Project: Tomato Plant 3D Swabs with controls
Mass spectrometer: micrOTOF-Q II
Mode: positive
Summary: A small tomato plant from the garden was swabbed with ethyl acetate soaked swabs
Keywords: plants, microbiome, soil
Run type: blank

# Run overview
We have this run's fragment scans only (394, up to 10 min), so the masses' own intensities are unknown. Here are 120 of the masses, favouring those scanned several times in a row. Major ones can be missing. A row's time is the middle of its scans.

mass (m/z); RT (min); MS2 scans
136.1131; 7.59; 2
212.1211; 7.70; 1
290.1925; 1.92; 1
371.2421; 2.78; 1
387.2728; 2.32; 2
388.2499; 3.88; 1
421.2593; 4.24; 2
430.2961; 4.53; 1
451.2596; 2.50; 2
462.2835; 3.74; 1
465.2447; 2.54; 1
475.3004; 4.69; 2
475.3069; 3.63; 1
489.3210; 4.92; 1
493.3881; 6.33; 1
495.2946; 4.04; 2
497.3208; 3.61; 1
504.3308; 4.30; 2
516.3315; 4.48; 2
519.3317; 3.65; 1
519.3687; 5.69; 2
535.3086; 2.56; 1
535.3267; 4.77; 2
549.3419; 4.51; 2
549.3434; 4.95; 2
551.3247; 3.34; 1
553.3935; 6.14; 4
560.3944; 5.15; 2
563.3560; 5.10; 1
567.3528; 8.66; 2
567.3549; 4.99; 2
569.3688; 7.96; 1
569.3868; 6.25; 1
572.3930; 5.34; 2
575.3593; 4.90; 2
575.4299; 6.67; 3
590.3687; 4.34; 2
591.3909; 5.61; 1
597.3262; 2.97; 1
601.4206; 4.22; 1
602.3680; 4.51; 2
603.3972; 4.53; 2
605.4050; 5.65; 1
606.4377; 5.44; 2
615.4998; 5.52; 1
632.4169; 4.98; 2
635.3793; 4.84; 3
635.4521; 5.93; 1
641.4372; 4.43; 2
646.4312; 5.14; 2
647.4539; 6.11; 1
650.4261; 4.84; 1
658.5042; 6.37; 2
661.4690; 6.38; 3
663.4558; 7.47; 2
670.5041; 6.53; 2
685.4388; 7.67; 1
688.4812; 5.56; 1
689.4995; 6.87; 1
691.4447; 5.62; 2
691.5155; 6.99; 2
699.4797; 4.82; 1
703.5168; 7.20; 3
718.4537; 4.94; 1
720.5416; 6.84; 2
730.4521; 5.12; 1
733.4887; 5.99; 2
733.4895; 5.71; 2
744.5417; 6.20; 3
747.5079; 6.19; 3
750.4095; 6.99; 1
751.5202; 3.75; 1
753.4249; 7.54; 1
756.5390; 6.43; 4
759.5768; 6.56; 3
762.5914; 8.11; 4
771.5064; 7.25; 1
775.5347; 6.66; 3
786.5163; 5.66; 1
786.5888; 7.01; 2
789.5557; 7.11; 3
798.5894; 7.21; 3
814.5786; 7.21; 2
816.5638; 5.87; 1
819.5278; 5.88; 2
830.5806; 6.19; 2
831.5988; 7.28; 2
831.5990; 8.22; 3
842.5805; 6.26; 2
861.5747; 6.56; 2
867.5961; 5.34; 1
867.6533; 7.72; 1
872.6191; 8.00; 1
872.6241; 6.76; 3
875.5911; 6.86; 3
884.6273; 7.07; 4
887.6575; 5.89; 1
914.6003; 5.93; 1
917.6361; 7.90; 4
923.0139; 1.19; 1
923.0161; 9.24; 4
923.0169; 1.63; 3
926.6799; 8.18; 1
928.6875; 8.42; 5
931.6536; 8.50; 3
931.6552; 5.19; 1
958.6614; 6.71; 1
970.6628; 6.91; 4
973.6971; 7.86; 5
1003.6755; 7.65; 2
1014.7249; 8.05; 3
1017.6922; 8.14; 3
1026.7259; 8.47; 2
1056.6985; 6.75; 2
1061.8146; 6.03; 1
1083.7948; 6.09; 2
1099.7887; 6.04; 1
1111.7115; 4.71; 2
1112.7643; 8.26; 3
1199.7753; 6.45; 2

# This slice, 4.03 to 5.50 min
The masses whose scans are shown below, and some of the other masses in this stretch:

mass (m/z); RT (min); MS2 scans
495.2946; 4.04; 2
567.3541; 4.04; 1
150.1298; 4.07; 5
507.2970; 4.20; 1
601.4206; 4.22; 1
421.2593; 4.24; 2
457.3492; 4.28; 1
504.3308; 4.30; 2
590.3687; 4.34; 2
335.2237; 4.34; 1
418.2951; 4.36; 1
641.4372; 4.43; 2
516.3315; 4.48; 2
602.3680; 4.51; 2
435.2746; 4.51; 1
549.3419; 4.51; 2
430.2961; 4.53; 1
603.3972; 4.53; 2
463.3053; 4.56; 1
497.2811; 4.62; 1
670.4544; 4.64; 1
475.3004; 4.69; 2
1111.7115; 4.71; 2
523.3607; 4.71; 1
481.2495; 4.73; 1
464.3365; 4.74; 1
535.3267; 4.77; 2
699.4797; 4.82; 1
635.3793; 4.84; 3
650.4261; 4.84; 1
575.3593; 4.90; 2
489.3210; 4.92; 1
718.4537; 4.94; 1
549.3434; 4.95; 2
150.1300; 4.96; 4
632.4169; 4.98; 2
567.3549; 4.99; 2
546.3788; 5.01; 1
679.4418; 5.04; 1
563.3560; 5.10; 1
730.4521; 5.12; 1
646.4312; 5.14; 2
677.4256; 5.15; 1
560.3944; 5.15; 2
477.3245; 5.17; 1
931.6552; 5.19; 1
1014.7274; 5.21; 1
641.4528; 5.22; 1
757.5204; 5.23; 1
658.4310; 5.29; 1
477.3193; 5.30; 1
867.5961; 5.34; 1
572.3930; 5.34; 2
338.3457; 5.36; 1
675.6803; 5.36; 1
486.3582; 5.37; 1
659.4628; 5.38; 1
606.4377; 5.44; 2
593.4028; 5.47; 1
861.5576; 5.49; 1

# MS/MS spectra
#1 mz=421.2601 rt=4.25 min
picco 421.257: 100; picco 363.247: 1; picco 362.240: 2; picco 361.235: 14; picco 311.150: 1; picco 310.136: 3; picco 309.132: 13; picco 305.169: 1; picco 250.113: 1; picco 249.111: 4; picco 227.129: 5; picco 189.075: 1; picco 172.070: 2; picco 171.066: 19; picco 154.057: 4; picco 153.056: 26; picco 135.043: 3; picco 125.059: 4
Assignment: Ion C22H38NaO6+, likely [M+Na]+ of C22H38O6; structure open. (p = 0.72).
Peaks: 153.056 C8H9O3+ | 171.066 C8H11O4+ | 249.111 C12H18NaO4+ | 309.132 C14H22NaO6+ | 361.235 C20H34NaO4+ loss of C2H4O2 | 421.257 C22H38NaO6+ (precursor)

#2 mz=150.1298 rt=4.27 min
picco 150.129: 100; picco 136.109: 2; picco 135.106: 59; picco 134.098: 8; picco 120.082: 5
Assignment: Tentative composition C10H16N+. (p = 0.90).
Peaks: 120.082 C8H10N+ loss of C2H6 | 134.098 C9H12N+ loss of CH4 | 150.129 C10H16N+ (precursor)

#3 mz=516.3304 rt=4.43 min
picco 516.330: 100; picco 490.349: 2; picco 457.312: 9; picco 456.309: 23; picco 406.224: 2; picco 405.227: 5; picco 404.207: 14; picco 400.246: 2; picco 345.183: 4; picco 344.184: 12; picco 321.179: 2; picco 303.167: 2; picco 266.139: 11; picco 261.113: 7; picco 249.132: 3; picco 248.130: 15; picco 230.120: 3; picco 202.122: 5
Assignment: Ion C28H47NNaO6+, likely [M+Na]+ of C28H47NO6; structure open. This scan alone may not settle the call. (p = 0.82).
Peaks: 230.120 C14H16NO2+ | 344.184 C18H27NNaO4+ | 400.246 C22H35NNaO4+ | 404.207 C20H31NNaO6+ | 456.309 C26H43NNaO4+ loss of C2H4O2 | 516.330 C28H47NNaO6+ (precursor)

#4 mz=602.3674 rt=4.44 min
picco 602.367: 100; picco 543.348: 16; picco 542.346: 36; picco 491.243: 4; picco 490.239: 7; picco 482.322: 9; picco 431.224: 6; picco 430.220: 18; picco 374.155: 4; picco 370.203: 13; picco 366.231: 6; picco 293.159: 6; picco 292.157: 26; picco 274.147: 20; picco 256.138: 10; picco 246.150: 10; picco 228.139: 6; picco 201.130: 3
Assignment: Tentative composition C32H53NNaO8+. (p = 0.63).
Peaks: 201.130 C14H17O+ | 256.138 C9H22NO7+ | 274.147 C16H20NO3+ | 370.203 C20H29NNaO4+ | 374.155 C18H25NNaO6+ | 430.220 C22H33NNaO6+ | 482.322 C28H45NNaO4+ | 490.239 C24H37NNaO8+ | 542.346 C30H49NNaO6+ loss of C2H4O2 | 602.367 C32H53NNaO8+ (precursor)

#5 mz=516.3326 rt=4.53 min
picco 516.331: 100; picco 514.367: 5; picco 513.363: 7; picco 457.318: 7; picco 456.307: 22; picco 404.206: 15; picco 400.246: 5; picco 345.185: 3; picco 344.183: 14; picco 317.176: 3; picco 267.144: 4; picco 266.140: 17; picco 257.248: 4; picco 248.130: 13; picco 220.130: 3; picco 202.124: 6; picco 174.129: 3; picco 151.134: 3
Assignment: Ion C28H47NNaO6+, likely [M+Na]+ of C28H47NO6; structure open. (p = 0.87).
Peaks: 174.129 C12H16N+ | 202.124 C13H16NO+ | 220.130 C11H19NNaO2+ | 248.130 C14H18NO3+ | 257.248 C16H33O2+ | 344.183 C18H27NNaO4+ | 400.246 C22H35NNaO4+ | 404.206 C20H31NNaO6+ | 456.307 C26H43NNaO4+ loss of C2H4O2 | 516.331 C28H47NNaO6+ (precursor)

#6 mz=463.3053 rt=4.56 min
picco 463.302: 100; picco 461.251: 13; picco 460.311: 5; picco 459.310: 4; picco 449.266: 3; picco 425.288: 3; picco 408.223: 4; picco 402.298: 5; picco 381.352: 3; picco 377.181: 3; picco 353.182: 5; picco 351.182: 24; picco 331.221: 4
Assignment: Ion formula C25H44NaO6+; adduct and structure open. This scan alone may not settle the call.

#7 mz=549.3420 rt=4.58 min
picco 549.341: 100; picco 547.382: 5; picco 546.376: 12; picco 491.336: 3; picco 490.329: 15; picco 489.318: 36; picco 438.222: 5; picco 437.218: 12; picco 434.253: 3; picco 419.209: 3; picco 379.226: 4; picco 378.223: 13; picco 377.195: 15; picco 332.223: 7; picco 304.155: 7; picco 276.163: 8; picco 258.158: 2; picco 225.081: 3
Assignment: Tentative composition C29H50NaO8+. (p = 0.51).
Peaks: 377.195 C19H30NaO6+ | 419.209 C21H32NaO7+ | 437.218 C21H34NaO8+ | 489.318 C27H46NaO6+ loss of C2H4O2 | 549.341 C29H50NaO8+ (precursor)

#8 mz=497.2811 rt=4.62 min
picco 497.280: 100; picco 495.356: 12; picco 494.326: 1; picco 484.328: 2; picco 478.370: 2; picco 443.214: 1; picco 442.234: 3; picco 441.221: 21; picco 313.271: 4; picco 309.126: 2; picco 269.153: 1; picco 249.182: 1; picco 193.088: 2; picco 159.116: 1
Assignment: [M+Na]+ of C28H43O4P; best candidate, uncertain: bis(2,4-ditert-butylphenyl) hydrogen phosphate, CC(C)(C)c1ccc(OP(=O)(O)Oc2ccc(C(C)(C)C)cc2C(C)(C)C)c(C(C)(C)C)c1. (p = 0.54). Class: Organic phosphoric acids and derivatives. This ion alone may not settle the call.
Peaks: 441.221 C24H35NaO4P+ loss of C4H8 | 497.280 C28H43NaO4P+ (precursor)

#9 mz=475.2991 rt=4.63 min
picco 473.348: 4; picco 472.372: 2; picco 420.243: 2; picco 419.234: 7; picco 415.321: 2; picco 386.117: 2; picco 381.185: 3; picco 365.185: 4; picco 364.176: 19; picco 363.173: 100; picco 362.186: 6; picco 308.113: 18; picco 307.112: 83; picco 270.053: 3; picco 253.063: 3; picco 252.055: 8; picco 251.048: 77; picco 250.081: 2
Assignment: Comes out with scan 8, and together they fit one molecule, C28H43O4P, as [M+Na]+ there and [M+H]+ here. The ion is then C28H44O4P+.
Peaks: 307.112 C16H20O4P+ | 363.173 C20H28O4P+ | 419.234 C24H36O4P+ loss of C4H8

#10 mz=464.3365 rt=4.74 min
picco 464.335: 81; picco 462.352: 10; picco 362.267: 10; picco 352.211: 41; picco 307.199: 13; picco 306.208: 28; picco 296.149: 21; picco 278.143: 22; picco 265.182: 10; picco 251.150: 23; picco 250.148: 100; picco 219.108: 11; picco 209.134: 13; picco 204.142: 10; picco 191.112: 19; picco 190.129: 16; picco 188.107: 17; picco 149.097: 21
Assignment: Tentative composition C27H46NO5+. This scan alone may not settle the call. (p = 0.89).
Peaks: 149.097 C10H13O+ | 188.107 C12H14NO+ | 209.134 C16H17+ | 250.148 C14H20NO3+ | 265.182 C16H25O3+ | 278.143 C15H20NO4+ | 296.149 C15H22NO5+ | 306.208 C18H28NO3+ | 352.211 C19H30NO5+ | 362.267 C22H36NO3+ | 464.335 C27H46NO5+ (precursor)

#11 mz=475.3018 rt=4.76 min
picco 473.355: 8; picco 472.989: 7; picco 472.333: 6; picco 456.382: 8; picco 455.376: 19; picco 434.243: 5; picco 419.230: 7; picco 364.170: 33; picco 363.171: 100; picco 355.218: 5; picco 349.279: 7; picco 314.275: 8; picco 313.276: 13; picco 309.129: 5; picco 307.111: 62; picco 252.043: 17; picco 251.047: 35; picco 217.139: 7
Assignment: Comes out with scan 8, and the two masses fit one molecule, C28H43O4P, as [M+Na]+ there and [M+H]+ here. The ion is then C28H44O4P+.
Peaks: 251.047 C12H12O4P+ | 307.111 C16H20O4P+ | 309.129 C16H22O4P+ | 363.171 C20H28O4P+

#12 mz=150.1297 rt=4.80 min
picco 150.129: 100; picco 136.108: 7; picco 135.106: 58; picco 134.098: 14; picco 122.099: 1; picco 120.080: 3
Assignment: Tentative composition C10H16N+. This scan alone may not settle the call. (p = 0.59).
Peaks: 120.080 C8H10N+ loss of C2H6 | 134.098 C9H12N+ loss of CH4 | 150.129 C10H16N+ (precursor)

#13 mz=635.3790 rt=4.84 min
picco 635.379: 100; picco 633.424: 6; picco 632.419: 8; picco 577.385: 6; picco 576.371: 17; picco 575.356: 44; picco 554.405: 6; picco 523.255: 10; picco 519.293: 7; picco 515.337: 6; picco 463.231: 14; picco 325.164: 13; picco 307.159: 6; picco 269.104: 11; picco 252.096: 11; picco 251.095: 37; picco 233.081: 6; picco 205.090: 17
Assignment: Tentative composition C33H56NaO10+. This scan alone may not settle the call. (p = 0.72).
Peaks: 251.095 C13H15O5+ | 269.104 C13H17O6+ | 307.159 C17H23O5+ | 463.231 C23H36NaO8+ | 519.293 C27H44NaO8+ | 523.255 C25H40NaO10+ | 575.356 C31H52NaO8+ loss of C2H4O2 | 635.379 C33H56NaO10+ (precursor)

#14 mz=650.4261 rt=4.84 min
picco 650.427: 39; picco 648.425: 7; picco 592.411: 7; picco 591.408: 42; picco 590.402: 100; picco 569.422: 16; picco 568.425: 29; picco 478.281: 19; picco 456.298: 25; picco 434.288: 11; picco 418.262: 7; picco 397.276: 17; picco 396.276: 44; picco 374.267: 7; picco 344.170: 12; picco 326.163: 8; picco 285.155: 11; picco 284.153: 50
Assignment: Ion C34H61NNaO9+, likely [M+Na]+ of C34H61NO9; structure open. (p = 0.86). Class: Carboxylic acids and derivatives.
Peaks: 284.153 C14H22NO5+ | 326.163 C16H24NO6+ | 418.262 C22H37NNaO5+ | 478.281 C24H41NNaO7+ | 590.402 C32H57NNaO7+ loss of C2H4O2

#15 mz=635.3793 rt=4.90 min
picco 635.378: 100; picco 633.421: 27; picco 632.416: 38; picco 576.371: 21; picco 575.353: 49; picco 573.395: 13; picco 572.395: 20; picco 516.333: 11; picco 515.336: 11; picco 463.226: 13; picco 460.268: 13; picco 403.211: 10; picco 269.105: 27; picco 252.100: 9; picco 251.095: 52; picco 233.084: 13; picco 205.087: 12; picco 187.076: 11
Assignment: Ion C33H56NaO10+, likely [M+Na]+ of C33H56O10; structure open. (p = 0.73).
Peaks: 187.076 C12H11O2+ | 205.087 C12H13O3+ | 233.084 C13H13O4+ | 251.095 C13H15O5+ | 269.105 C13H17O6+ | 403.211 C21H32NaO6+ | 575.353 C31H52NaO8+ loss of C2H4O2 | 635.378 C33H56NaO10+ (precursor)

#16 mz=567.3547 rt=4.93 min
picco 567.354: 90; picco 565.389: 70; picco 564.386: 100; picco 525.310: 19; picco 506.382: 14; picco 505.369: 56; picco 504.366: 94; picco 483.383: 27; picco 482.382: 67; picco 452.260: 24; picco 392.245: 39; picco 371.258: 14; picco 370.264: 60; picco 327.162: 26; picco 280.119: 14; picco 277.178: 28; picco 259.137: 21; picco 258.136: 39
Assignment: Tentative composition C29H52NaO9+. This ion alone may not settle the call.

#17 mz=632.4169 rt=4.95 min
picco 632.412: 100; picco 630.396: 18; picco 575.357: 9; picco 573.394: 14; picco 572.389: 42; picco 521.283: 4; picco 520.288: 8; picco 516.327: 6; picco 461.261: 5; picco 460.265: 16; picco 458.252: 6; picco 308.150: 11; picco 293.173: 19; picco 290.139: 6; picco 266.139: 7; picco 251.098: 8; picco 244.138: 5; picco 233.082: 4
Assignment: Tentative composition C34H59NNaO8+. This ion alone may not settle the call. (p = 0.75).
Peaks: 458.252 C24H37NNaO6+ | 460.265 C24H39NNaO6+ | 516.327 C28H47NNaO6+ | 520.288 C26H43NNaO8+ | 572.389 C32H55NNaO6+ loss of C2H4O2 | 575.357 C31H52NaO8+ loss of C3H7N | 632.412 C34H59NNaO8+ (precursor)

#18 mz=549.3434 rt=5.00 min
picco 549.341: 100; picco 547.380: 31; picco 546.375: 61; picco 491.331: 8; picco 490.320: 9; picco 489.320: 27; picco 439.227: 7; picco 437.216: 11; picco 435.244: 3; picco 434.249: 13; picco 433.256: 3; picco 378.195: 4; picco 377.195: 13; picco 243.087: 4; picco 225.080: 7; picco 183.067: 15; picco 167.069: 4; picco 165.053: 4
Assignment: Ion formula C29H50NaO8+; adduct and structure open. This scan alone may not settle the call.

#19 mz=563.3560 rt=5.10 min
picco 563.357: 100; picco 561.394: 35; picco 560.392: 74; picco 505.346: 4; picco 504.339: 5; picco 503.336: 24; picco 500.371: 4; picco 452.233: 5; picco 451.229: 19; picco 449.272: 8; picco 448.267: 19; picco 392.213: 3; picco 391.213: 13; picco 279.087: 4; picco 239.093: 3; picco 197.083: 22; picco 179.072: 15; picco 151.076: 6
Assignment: Ion C30H52NaO8+, likely [M+Na]+ of C30H52O8; structure open.

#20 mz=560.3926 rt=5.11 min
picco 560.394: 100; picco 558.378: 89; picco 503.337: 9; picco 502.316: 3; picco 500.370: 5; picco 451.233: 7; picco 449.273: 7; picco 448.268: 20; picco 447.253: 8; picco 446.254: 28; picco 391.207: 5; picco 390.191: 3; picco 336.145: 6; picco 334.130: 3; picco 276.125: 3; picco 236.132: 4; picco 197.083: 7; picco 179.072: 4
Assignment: Tentative composition C31H55NNaO6+. This scan alone may not settle the call.

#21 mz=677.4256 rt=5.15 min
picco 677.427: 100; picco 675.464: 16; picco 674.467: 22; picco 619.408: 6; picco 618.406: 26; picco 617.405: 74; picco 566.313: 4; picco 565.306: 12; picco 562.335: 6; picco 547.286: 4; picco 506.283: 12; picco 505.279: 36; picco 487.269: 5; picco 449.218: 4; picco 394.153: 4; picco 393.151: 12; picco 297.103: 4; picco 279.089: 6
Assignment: Tentative composition C36H62NaO10+. (p = 0.66).
Peaks: 279.089 C14H15O6+ | 393.151 C18H26NaO8+ | 449.218 C22H34NaO8+ | 487.269 C26H40NaO7+ | 505.279 C26H42NaO8+ | 547.286 C28H44NaO9+ | 565.306 C28H46NaO10+ | 617.405 C34H58NaO8+ loss of C2H4O2 | 677.427 C36H62NaO10+ (precursor)

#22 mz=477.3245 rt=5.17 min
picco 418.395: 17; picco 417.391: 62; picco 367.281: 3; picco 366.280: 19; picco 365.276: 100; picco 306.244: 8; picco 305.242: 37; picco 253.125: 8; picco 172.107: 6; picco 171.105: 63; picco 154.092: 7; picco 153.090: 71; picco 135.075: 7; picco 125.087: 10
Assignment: Tentative composition C26H46NaO6+. This scan alone may not settle the call.

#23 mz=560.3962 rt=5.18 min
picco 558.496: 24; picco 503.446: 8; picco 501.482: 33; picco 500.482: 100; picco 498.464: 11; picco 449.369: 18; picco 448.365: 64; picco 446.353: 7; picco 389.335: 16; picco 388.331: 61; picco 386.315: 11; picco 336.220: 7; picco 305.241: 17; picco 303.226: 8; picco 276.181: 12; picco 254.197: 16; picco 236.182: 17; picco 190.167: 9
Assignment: Tentative composition C31H55NNaO6+. This scan alone may not settle the call.

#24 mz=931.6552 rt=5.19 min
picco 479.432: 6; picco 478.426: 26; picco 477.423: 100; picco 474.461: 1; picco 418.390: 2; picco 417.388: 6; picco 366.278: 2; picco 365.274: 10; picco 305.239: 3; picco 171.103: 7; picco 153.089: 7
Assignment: Tentative composition C52H92NaO12+. This ion alone may not settle the call.

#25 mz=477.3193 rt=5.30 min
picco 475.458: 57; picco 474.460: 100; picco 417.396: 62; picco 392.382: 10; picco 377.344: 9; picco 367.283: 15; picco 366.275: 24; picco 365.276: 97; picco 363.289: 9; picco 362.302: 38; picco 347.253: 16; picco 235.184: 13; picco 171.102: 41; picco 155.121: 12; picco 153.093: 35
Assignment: Tentative composition C26H46NaO6+. This scan alone may not settle the call.

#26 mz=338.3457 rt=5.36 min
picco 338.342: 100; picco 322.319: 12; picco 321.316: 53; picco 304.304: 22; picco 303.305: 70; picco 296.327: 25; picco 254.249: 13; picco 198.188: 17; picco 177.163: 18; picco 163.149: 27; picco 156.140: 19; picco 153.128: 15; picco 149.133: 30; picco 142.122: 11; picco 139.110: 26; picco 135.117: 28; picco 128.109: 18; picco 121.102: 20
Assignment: [M+H]+ of FA 22:1 amide, C22H43NO. (p = 0.93).
Peaks: 121.102 C9H13+ | 128.109 C7H14NO+ | 135.117 C10H15+ | 142.122 C8H16NO+ | 149.133 C11H17+ | 153.128 C10H17O+ | 156.140 C9H18NO+ | 163.149 C12H19+ | 177.163 C13H21+ | 198.188 C12H24NO+ | 254.249 C16H32NO+ loss of C6H12 | 303.305 C22H39+ loss of H2O + NH3 | 304.304 C21H38N+ | 321.316 C22H41O+ loss of NH3 | 338.342 C22H44NO+ (precursor)

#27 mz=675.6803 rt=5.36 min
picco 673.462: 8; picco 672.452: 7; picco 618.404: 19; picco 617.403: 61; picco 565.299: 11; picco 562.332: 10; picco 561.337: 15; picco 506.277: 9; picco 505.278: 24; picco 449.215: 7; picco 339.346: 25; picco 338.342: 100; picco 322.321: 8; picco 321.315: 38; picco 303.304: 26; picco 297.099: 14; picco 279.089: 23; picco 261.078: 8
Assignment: Comes out with scan 26, and together they fit one molecule, C22H43NO, as [M+H]+ there and [2M+H]+ here. The ion is then C44H87N2O2+.

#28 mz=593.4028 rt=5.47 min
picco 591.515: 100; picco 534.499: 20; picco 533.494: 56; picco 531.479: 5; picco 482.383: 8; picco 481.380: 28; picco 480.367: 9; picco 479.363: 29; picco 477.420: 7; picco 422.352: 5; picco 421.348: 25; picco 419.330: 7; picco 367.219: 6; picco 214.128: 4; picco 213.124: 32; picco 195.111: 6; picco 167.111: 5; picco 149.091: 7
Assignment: Tentative composition C32H58NaO8+. This scan alone may not settle the call.

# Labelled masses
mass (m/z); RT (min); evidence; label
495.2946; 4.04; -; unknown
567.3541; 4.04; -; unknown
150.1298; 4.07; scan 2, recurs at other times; tentatively C10H16N+ (perhaps background, or a peak's tail)
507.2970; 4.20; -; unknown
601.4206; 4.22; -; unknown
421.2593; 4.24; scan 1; probably C22H38O6 [M+Na]+
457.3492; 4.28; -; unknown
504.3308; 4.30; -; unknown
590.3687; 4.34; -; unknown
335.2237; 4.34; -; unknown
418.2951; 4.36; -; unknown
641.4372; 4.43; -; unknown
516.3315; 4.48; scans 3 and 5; probably C28H47NO6 [M+Na]+
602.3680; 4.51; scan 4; tentatively C32H53NNaO8+
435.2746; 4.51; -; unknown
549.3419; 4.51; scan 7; tentatively C29H50NaO8+
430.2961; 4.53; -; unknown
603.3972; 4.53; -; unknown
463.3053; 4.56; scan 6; probably C25H44NaO6+
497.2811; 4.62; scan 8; tentatively bis(2,4-ditert-butylphenyl) hydrogen phosphate, C28H43O4P [M+Na]+, usually a lab contaminant
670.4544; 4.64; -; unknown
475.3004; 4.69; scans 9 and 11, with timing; probably [M+H]+ of the molecule that gives 497.2811 (C28H43O4P), usually a lab contaminant
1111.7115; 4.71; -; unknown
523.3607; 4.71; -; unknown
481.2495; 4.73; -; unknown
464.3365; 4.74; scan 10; tentatively C27H46NO5+
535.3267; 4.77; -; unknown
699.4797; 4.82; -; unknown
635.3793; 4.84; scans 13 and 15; probably C33H56O10 [M+Na]+
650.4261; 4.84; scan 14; probably C34H61NO9 [M+Na]+
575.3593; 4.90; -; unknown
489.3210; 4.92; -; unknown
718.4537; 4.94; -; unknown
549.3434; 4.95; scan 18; probably C29H50NaO8+
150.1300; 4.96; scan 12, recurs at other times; tentatively C10H16N+ (perhaps background, or a peak's tail)
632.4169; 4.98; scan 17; tentatively C34H59NNaO8+
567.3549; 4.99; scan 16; tentatively C29H52NaO9+
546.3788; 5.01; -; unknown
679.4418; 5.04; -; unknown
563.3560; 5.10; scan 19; probably C30H52O8 [M+Na]+
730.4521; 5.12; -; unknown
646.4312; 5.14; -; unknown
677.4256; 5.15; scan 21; tentatively C36H62NaO10+
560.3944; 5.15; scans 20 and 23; tentatively C31H55NNaO6+
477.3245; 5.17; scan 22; tentatively C26H46NaO6+
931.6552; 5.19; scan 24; tentatively C52H92NaO12+
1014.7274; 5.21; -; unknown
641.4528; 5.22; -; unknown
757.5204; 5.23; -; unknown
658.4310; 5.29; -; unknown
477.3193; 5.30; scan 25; tentatively C26H46NaO6+
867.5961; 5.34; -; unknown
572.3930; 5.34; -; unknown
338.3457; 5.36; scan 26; FA 22:1 amide, C22H43NO [M+H]+, usually a lab contaminant
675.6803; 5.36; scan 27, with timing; probably [2M+H]+ of the molecule that gives 338.3457 (FA 22:1 amide), usually a lab contaminant
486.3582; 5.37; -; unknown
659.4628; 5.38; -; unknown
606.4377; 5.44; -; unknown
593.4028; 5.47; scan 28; tentatively C32H58NaO8+
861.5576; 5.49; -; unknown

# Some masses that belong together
- At 4.62 min, 2 masses probably come from one molecule, tentatively bis(2,4-ditert-butylphenyl) hydrogen phosphate (C28H43O4P), usually a lab contaminant: 497.2811 [M+Na]+ and 475.3004 [M+H]+.
- At 5.36 min, 2 masses probably come from one molecule, FA 22:1 amide (C22H43NO), usually a lab contaminant: 338.3457 [M+H]+ and 675.6803 [2M+H]+.